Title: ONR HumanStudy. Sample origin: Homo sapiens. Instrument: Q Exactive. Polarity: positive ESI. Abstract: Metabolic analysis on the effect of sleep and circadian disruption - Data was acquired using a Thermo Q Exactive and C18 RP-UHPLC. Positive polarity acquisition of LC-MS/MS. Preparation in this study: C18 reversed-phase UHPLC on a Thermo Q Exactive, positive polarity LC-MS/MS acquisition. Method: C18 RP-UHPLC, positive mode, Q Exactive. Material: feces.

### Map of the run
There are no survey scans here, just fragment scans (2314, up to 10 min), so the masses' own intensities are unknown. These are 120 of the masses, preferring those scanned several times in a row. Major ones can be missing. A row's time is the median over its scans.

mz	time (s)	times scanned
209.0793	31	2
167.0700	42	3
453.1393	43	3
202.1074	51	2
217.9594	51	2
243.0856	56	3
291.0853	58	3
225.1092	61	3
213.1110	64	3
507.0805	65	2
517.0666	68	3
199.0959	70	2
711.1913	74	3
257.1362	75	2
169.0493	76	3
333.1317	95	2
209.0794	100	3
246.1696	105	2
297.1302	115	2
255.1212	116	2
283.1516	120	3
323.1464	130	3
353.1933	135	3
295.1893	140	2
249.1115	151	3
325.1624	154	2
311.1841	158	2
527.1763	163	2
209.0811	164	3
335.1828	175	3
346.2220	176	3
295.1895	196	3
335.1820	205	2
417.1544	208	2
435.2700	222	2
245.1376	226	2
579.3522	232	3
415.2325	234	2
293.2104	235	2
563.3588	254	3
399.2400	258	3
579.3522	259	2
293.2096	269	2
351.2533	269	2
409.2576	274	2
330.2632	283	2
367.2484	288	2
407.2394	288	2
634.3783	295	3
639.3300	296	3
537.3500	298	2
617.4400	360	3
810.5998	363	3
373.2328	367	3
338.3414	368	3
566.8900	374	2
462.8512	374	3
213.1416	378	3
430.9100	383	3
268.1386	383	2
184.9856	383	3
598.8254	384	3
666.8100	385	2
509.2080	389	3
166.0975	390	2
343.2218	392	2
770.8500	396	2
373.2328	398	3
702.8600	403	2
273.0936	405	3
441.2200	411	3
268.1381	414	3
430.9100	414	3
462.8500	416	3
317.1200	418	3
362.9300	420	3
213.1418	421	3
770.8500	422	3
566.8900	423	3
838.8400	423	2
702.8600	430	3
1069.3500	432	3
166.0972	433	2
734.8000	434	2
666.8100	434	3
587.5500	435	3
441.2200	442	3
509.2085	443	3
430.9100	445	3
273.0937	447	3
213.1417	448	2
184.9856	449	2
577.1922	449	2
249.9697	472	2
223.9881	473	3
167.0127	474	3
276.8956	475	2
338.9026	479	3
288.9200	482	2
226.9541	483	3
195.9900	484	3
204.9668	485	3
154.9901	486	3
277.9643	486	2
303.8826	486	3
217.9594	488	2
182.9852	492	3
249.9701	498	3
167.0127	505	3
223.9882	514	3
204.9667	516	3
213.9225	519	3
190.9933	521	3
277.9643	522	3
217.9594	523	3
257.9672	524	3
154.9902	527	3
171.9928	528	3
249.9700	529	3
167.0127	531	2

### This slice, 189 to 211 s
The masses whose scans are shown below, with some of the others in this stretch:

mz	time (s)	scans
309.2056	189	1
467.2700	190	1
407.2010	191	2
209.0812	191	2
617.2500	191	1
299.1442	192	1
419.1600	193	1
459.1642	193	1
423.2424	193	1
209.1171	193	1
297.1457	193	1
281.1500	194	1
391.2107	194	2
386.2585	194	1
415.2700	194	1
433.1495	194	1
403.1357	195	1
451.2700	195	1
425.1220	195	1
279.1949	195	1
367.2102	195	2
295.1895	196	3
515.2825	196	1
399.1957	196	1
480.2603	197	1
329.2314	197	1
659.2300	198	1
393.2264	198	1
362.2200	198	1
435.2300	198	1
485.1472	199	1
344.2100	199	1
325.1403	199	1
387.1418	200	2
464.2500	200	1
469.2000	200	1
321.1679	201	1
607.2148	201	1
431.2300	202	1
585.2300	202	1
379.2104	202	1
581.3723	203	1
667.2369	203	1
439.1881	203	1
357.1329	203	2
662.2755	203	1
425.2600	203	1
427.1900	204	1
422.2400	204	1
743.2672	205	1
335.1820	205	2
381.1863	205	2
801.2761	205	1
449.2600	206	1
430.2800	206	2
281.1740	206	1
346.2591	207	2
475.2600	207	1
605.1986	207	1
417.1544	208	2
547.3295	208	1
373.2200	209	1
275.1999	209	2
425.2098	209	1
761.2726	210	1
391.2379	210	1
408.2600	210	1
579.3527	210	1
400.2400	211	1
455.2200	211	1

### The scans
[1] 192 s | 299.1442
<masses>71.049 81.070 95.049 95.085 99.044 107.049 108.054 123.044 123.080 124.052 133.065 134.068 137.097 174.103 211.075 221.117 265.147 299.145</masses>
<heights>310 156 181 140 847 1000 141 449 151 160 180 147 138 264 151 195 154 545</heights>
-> Tentative composition C13H24NaO6+. This spectrum alone may not be enough to confirm it. (p = 0.51).
Fragment ions: 71.049: C4H7O+; 81.070: C6H9+; 95.049: C6H7O+; 95.085: C7H11+; 99.044: C5H7O2+; 107.049: C7H7O+; 123.044: C7H7O2+; 124.052: C7H8O2+•; 133.065: C9H9O+; 137.097: C9H13O+; 221.117: C13H17O3+; 299.145: C13H24NaO6+ precursor

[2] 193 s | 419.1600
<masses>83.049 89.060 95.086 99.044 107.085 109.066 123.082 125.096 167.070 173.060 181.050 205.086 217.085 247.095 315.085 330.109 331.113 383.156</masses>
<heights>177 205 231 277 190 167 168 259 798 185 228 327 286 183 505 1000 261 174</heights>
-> Small ions: 107.085 C8H11+, 95.086 C7H11+, 89.060 C4H9O2+. Often a marker: 89.060 (polyethylene glycol unit); isomers are possible. No confident formula. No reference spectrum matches.

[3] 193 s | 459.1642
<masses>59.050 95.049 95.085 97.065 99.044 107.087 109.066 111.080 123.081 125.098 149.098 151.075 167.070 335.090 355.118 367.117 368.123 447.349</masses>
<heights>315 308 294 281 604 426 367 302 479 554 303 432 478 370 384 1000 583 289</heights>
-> Small ions: 107.087 C8H11+, 95.085 C7H11+, 59.050 C3H7O+. No confident formula. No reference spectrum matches.

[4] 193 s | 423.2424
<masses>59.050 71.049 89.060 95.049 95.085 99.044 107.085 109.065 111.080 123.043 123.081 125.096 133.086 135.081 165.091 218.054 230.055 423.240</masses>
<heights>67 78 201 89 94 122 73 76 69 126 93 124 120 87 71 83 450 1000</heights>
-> Small ions: 107.085 C8H11+, 95.085 C7H11+, 89.060 C4H9O2+, 59.050 C3H7O+. Often a marker: 89.060 (polyethylene glycol unit); isomers are possible. No confident formula. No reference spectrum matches.

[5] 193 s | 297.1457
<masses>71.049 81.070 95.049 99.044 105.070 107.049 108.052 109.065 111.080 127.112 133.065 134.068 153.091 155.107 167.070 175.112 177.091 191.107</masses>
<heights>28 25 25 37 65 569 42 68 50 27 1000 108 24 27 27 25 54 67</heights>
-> Tentative composition C19H21O3+. This scan alone may not settle the call. (p = 0.80).
Fragment ions: 105.070: C8H9+ (loss of C11H12O3); 107.049: C7H7O+ (loss of C12H14O2); 109.065: C7H9O+ (loss of C12H12O2); 111.080: C7H11O+ (loss of C12H10O2); 133.065: C9H9O+ (loss of C10H12O2); 177.091: C11H13O2+ (loss of C8H8O); 191.107: C12H15O2+ (loss of C7H6O)

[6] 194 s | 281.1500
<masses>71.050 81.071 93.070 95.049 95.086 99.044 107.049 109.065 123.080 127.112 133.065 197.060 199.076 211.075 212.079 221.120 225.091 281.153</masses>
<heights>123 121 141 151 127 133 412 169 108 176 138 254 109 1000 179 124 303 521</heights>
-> Small ions: 95.086 C7H11+, 93.070 C7H9+, 81.071 C6H9+, 71.050 C4H7O+. No confident formula. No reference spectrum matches.

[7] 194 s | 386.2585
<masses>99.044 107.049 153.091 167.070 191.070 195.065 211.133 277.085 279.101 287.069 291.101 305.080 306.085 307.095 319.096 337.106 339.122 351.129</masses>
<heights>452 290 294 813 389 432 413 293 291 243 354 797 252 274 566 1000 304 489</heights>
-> No confident formula. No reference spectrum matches.

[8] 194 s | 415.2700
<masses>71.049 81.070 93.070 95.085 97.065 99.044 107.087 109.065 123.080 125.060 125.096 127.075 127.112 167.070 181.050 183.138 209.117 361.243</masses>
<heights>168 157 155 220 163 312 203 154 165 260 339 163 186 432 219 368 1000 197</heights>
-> Small ions: 107.087 C8H11+, 95.085 C7H11+, 93.070 C7H9+, 81.070 C6H9+. Formula candidates: C22H39O7+ 0.46. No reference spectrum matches.

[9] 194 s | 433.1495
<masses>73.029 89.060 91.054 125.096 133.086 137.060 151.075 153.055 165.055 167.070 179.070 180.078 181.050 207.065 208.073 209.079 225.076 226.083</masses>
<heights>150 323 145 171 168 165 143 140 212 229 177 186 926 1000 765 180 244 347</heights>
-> Ion C22H25O9+, likely [M+H]+ of C22H24O9; structure open. (p = 0.80).
Fragment ions: 73.029: C3H5O2+; 89.060: C4H9O2+; 91.054: C7H7+; 133.086: C6H13O3+; 137.060: C8H9O2+; 151.075: C9H11O2+; 153.055: C8H9O3+; 165.055: C9H9O3+; 167.070: C9H11O3+; 179.070: C10H11O3+; 180.078: C10H12O3+•; 181.050: C9H9O4+; 207.065: C11H11O4+; 208.073: C11H12O4+•; 209.079: C11H13O4+; 225.076: C11H13O5+; 226.083: C11H14O5+•
Structure candidates for C22H24O9 [M+H]+, most likely first: COc1cc(C(C)=O)ccc1OC(CO)C(=O)c1cc(OC)c(OC(C)=O)c(OC)c1 12%; COc1cc(C(=O)C(CO)Oc2c(OC)cc(C=CC=O)cc2OC)cc(OC)c1O (in silico) 11%; something else 77%

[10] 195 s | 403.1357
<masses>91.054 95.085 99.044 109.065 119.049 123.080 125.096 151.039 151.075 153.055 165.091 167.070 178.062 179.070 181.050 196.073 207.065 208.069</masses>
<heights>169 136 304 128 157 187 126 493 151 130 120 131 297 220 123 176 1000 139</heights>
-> Small ions: 95.085 C7H11+, 91.054 C7H7+. Often a marker: 91.054 (benzyl or tropylium); isomers are possible. Formula candidates: C21H23O8+ 0.17; C19H24NaO8+ 0.12; C16H23N2O10+ 0.10. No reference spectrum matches.

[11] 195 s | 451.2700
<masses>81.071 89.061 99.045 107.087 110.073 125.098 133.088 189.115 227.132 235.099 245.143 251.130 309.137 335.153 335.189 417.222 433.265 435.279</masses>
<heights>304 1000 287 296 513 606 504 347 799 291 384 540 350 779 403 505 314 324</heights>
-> Small ions: 89.061 C4H9O2+, 81.071 C6H9+. Often a marker: 89.061 (polyethylene glycol unit); isomers are possible. No confident formula. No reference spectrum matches.

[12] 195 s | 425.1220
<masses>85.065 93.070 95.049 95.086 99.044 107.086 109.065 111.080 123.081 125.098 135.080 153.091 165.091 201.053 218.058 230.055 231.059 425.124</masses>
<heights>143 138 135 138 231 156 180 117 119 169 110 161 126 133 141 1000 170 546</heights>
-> Small ions: 107.086 C8H11+, 95.086 C7H11+, 93.070 C7H9+. Formula candidates: C16H26O11P+ 0.09. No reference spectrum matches.

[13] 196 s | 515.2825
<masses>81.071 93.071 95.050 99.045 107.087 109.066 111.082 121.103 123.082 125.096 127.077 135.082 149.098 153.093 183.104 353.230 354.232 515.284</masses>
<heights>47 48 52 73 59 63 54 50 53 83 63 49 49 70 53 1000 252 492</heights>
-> Neutral losses: C6H10O5 to 353.230. Small ions: 109.066 C7H9O+, 107.087 C8H11+, 99.045 C5H7O2+, 95.050 C6H7O+. No confident formula. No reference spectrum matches.

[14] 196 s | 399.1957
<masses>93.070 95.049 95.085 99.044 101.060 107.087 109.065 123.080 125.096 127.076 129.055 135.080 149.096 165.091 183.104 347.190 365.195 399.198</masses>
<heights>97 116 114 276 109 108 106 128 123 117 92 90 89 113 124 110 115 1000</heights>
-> Small ions: 107.087 C8H11+, 95.085 C7H11+, 93.070 C7H9+. Formula candidates: C15H31N2O10+ 0.11. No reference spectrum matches.

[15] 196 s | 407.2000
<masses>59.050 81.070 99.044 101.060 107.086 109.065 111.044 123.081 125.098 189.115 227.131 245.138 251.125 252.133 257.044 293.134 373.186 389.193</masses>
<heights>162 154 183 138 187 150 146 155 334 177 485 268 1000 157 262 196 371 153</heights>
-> Small ions: 107.086 C8H11+, 81.070 C6H9+, 59.050 C3H7O+. No confident formula. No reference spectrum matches.

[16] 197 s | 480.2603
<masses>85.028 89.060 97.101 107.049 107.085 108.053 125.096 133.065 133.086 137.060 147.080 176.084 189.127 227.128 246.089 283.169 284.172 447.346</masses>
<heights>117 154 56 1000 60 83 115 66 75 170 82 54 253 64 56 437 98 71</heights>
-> Likely OCC1OC(OC(CCCCc2ccc(O)cc2)CCc2ccc(O)cc2)C(O)C(O)C1O or a close isomer (C25H34O8, [M+NH4]+). (p = 0.75).
Fragment ions: 85.028: C4H5O2+; 89.060: C4H9O2+; 97.101: C7H13+; 107.049: C7H7O+; 107.085: C8H11+; 133.065: C9H9O+; 133.086: C6H13O3+; 137.060: C8H9O2+; 147.080: C10H11O+; 189.127: C13H17O+; 227.128: C12H19O4+; 283.169: C19H23O2+ (loss of C6H15NO6)

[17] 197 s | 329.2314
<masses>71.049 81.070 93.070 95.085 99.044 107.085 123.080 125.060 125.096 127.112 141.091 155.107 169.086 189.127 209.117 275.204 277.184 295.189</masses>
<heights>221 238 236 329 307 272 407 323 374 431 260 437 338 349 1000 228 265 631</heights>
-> Ion C18H33O5+, likely [M+H]+ of C18H32O5; structure open. (p = 0.81).
Fragment ions: 71.049: C4H7O+; 81.070: C6H9+; 93.070: C7H9+; 95.085: C7H11+; 99.044: C5H7O2+; 107.085: C8H11+; 125.060: C7H9O2+; 127.112: C8H15O+; 141.091: C8H13O2+ (loss of C10H20O3); 155.107: C9H15O2+ (loss of C9H18O3); 169.086: C9H13O3+ (loss of C9H20O2); 295.189: C17H27O4+

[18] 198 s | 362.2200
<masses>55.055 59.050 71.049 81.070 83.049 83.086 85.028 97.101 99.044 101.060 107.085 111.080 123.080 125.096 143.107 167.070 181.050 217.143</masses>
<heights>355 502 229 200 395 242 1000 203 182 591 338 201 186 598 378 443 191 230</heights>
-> Small ions: 107.085 C8H11+, 97.101 C7H13+, 85.028 C4H5O2+, 83.086 C6H11+, 81.070 C6H9+, 59.050 C3H7O+, 55.055 C4H7+. No confident formula. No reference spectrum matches.

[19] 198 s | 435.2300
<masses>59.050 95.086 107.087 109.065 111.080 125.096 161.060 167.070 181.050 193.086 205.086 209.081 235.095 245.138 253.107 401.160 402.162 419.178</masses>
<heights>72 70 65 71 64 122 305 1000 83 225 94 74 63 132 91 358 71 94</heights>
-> Small ions: 107.087 C8H11+, 95.086 C7H11+, 59.050 C3H7O+. No confident formula. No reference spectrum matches.

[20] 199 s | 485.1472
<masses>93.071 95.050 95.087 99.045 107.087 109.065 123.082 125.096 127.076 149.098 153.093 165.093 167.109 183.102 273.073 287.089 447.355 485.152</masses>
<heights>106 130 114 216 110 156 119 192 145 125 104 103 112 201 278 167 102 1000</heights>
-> Small ions: 99.045 C5H7O2+, 95.087 C7H11+, 95.050 C6H7O+, 93.071 C7H9+. No confident formula. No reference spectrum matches.

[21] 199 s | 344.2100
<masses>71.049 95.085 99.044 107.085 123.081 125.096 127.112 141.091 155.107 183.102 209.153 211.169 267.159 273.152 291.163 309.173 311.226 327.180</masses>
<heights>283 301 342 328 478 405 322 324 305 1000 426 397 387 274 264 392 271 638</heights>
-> Neutral losses: H2O + NH3 to 309.173. Small ions: 107.085 C8H11+, 95.085 C7H11+. No confident formula. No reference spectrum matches.

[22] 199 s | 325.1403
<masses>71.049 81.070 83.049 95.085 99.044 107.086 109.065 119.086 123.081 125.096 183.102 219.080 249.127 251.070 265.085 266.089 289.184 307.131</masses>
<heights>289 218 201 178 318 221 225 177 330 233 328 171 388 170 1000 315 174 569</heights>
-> Tentative composition C20H21O4+. This spectrum alone may not be enough to confirm it. (p = 0.71).
Fragment ions: 71.049: C4H7O+; 81.070: C6H9+; 83.049: C5H7O+; 95.085: C7H11+; 99.044: C5H7O2+; 107.086: C8H11+; 109.065: C7H9O+; 119.086: C9H11+; 183.102: C10H15O3+ (loss of C10H6O); 219.080: C16H11O+ (loss of C4H10O3); 249.127: C18H17O+ (loss of C2H4O3); 251.070: C16H11O3+ (loss of C4H10O); 265.085: C17H13O3+ (loss of C3H8O); 307.131: C20H19O3+ (loss of H2O)

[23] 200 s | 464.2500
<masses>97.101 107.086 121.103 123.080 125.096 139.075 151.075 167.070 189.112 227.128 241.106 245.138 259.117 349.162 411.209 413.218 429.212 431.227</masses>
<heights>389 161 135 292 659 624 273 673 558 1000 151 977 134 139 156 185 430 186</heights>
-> Tentative composition C21H38NO10+.
Fragment ions: 97.101: C7H13+; 107.086: C8H11+; 139.075: C8H11O2+; 151.075: C9H11O2+; 167.070: C9H11O3+; 189.112: C9H17O4+; 227.128: C12H19O4+; 241.106: C12H17O5+; 245.138: C12H21O5+; 259.117: C12H19O6+; 349.162: C19H25O6+; 429.212: C21H33O9+ (loss of H2O + NH3)

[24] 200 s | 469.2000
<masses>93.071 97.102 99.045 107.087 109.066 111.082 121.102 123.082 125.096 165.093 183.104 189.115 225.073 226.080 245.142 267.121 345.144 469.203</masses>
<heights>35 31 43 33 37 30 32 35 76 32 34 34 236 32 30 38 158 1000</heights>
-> Ion C21H34NaO10+, likely [M+Na]+ of C21H34O10; structure open. This scan alone may not settle the call. (p = 0.76).
Fragment ions: 93.071: C7H9+; 97.102: C7H13+; 99.045: C5H7O2+; 107.087: C8H11+; 109.066: C7H9O+; 225.073: C9H14NaO5+; 469.203: C21H34NaO10+ precursor

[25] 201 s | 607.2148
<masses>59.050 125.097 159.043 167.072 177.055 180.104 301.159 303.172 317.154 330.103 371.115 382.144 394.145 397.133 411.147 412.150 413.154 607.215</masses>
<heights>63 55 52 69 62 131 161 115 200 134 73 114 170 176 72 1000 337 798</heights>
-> Tentative composition C31H36NaO11+. (p = 0.77).
Fragment ions: 59.050: C3H7O+; 159.043: C10H7O2+; 177.055: C10H9O3+; 301.159: C22H21O+; 303.172: C20H24NaO+; 317.154: C22H21O2+; 371.115: C20H19O7+; 607.215: C31H36NaO11+ precursor
Structure candidates for C31H36O11 [M+Na]+, most likely first: Hedyotol C, COc1cc(C(O)C(CO)Oc2c(OC)cc(C3OCC4C(c5ccc(O)c(OC)c5)OCC34)cc2OC)ccc1O 10%; buddlenol B, COc1cc(C(O)C(CO)Oc2c(OC)cc(C3Oc4c(OC)cc(C=CCO)cc4C3CO)cc2OC)ccc1O 9%; something else 81%

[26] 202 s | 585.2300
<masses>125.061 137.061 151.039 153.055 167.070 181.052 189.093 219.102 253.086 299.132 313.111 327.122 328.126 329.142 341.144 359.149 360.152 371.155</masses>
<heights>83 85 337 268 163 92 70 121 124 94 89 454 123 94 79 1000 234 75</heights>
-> Ion C31H37O11+, likely [M+H]+ of C31H36O11; structure open. (p = 0.84).
Fragment ions: 151.039: C8H7O3+; 153.055: C8H9O3+; 167.070: C9H11O3+; 219.102: C13H15O3+; 253.086: C16H13O3+; 299.132: C11H23O9+; 313.111: C11H21O10+; 327.122: C19H19O5+; 329.142: C12H25O10+; 341.144: C13H25O10+; 359.149: C20H23O6+; 371.155: C14H27O11+
Structure candidates for C31H36O11 [M+H]+, most likely first: COc1cc(C(=O)C(CO)Oc2c(OC)cc(C3Oc4c(OC)cc(CCCO)cc4C3CO)cc2OC)ccc1O (in silico) 17%; COC1=CC2(C=C(OC)C1=O)C(CO)C(c1ccc(O)c(OC)c1)OC2C(CO)Oc1ccc(C=CCO)cc1OC 3%; something else 80%

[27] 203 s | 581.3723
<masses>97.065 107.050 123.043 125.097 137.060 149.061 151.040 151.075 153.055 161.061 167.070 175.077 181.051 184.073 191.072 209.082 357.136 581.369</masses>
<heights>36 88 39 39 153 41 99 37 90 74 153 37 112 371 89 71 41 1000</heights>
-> Small ions: 107.050 C7H7O+. No confident formula. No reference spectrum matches.

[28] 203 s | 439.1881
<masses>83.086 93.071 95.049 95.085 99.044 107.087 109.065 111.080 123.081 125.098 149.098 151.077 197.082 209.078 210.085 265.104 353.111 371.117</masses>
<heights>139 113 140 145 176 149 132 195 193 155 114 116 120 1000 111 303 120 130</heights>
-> Small ions: 107.087 C8H11+, 95.085 C7H11+, 93.071 C7H9+, 83.086 C6H11+. No confident formula. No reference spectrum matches.

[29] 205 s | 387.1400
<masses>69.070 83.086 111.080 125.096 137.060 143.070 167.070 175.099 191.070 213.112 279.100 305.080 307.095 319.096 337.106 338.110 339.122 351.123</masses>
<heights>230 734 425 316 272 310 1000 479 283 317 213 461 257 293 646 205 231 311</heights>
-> Small ions: 83.086 C6H11+, 69.070 C5H9+. Formula candidates: C14H28O10P+ 0.27; C19H24NaO7+ 0.09. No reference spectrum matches.

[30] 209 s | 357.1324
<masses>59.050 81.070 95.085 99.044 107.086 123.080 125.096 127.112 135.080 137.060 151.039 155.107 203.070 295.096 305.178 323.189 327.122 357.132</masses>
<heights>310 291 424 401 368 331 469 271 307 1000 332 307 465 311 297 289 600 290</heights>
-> Ion C20H21O6+, likely [M+H]+ of C20H20O6; structure open. This scan alone may not settle the call. (p = 0.73).
Fragment ions: 59.050: C3H7O+; 81.070: C6H9+; 95.085: C7H11+; 99.044: C5H7O2+; 107.086: C8H11+; 127.112: C8H15O+; 137.060: C8H9O2+; 151.039: C8H7O3+; 155.107: C9H15O2+; 203.070: C12H11O3+ (loss of C8H10O3); 295.096: C18H15O4+ (loss of C2H6O2); 327.122: C19H19O5+ (loss of CH2O); 357.132: C20H21O6+ precursor
Structure candidates for C20H20O6 [M+H]+, most likely first: Balanophonin, COc1cc(C2Oc3c(OC)cc(C=CC=O)cc3C2CO)ccc1O 12%; something else 88%

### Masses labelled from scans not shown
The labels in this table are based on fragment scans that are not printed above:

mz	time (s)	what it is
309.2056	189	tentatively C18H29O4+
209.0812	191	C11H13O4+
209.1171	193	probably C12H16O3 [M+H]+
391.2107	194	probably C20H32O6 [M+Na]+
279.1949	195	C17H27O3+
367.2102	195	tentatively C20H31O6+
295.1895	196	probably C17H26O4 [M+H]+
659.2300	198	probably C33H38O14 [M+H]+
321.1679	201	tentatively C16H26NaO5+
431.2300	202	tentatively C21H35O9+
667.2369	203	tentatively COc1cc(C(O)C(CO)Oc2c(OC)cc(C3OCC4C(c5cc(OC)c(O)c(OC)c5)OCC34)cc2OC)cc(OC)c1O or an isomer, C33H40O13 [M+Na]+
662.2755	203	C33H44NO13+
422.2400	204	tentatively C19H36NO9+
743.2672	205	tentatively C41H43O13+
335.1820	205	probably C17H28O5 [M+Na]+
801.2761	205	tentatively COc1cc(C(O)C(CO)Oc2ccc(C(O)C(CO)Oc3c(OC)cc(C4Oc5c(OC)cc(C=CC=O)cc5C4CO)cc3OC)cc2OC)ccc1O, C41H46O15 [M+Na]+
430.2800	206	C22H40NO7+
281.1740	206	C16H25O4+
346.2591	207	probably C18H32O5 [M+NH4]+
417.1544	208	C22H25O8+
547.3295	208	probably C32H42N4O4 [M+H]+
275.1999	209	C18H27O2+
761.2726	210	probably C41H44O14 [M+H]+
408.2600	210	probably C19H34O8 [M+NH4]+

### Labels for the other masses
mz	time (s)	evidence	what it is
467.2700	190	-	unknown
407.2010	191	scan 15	unknown
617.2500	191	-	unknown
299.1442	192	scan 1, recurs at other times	tentatively C13H24NaO6+ (perhaps background, or a peak's tail)
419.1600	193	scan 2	unknown
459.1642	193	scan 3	unknown
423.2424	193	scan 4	unknown
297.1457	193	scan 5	tentatively C19H21O3+
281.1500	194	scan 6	unknown
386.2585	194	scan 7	unknown
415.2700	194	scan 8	unknown
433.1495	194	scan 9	probably C22H24O9 [M+H]+
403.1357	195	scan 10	unknown
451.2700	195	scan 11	unknown
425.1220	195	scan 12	unknown
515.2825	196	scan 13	unknown
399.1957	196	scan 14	unknown
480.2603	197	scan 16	likely OCC1OC(OC(CCCCc2ccc(O)cc2)CCc2ccc(O)cc2)C(O)C(O)C1O or an isomer, C25H34O8 [M+NH4]+
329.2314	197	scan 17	probably C18H32O5 [M+H]+
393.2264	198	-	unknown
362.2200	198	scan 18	unknown
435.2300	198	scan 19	unknown
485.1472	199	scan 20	unknown
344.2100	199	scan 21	unknown
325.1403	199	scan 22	tentatively C20H21O4+
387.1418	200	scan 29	unknown
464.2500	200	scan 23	tentatively C21H38NO10+
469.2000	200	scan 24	probably C21H34O10 [M+Na]+
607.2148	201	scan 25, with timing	probably [M+Na]+ of the molecule that gives 585.2300 (C31H36O11)
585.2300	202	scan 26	probably C31H36O11 [M+H]+
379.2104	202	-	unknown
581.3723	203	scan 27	unknown
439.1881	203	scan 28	unknown
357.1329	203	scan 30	probably C20H20O6 [M+H]+
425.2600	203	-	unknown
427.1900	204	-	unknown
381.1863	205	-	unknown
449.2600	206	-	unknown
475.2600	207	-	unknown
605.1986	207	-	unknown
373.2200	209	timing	probably [M+H-H2O]+ of the molecule that gives 408.2600 (C19H34O8)
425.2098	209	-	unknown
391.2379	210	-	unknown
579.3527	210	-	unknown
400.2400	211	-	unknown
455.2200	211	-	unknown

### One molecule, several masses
- At 202 s, 2 masses probably come from one molecule, C31H36O11: 585.2300 [M+H]+ and 607.2148 [M+Na]+.
- At 210 s, 2 masses probably come from one molecule, C19H34O8: 408.2600 [M+NH4]+ and 373.2200 [M+H-H2O]+.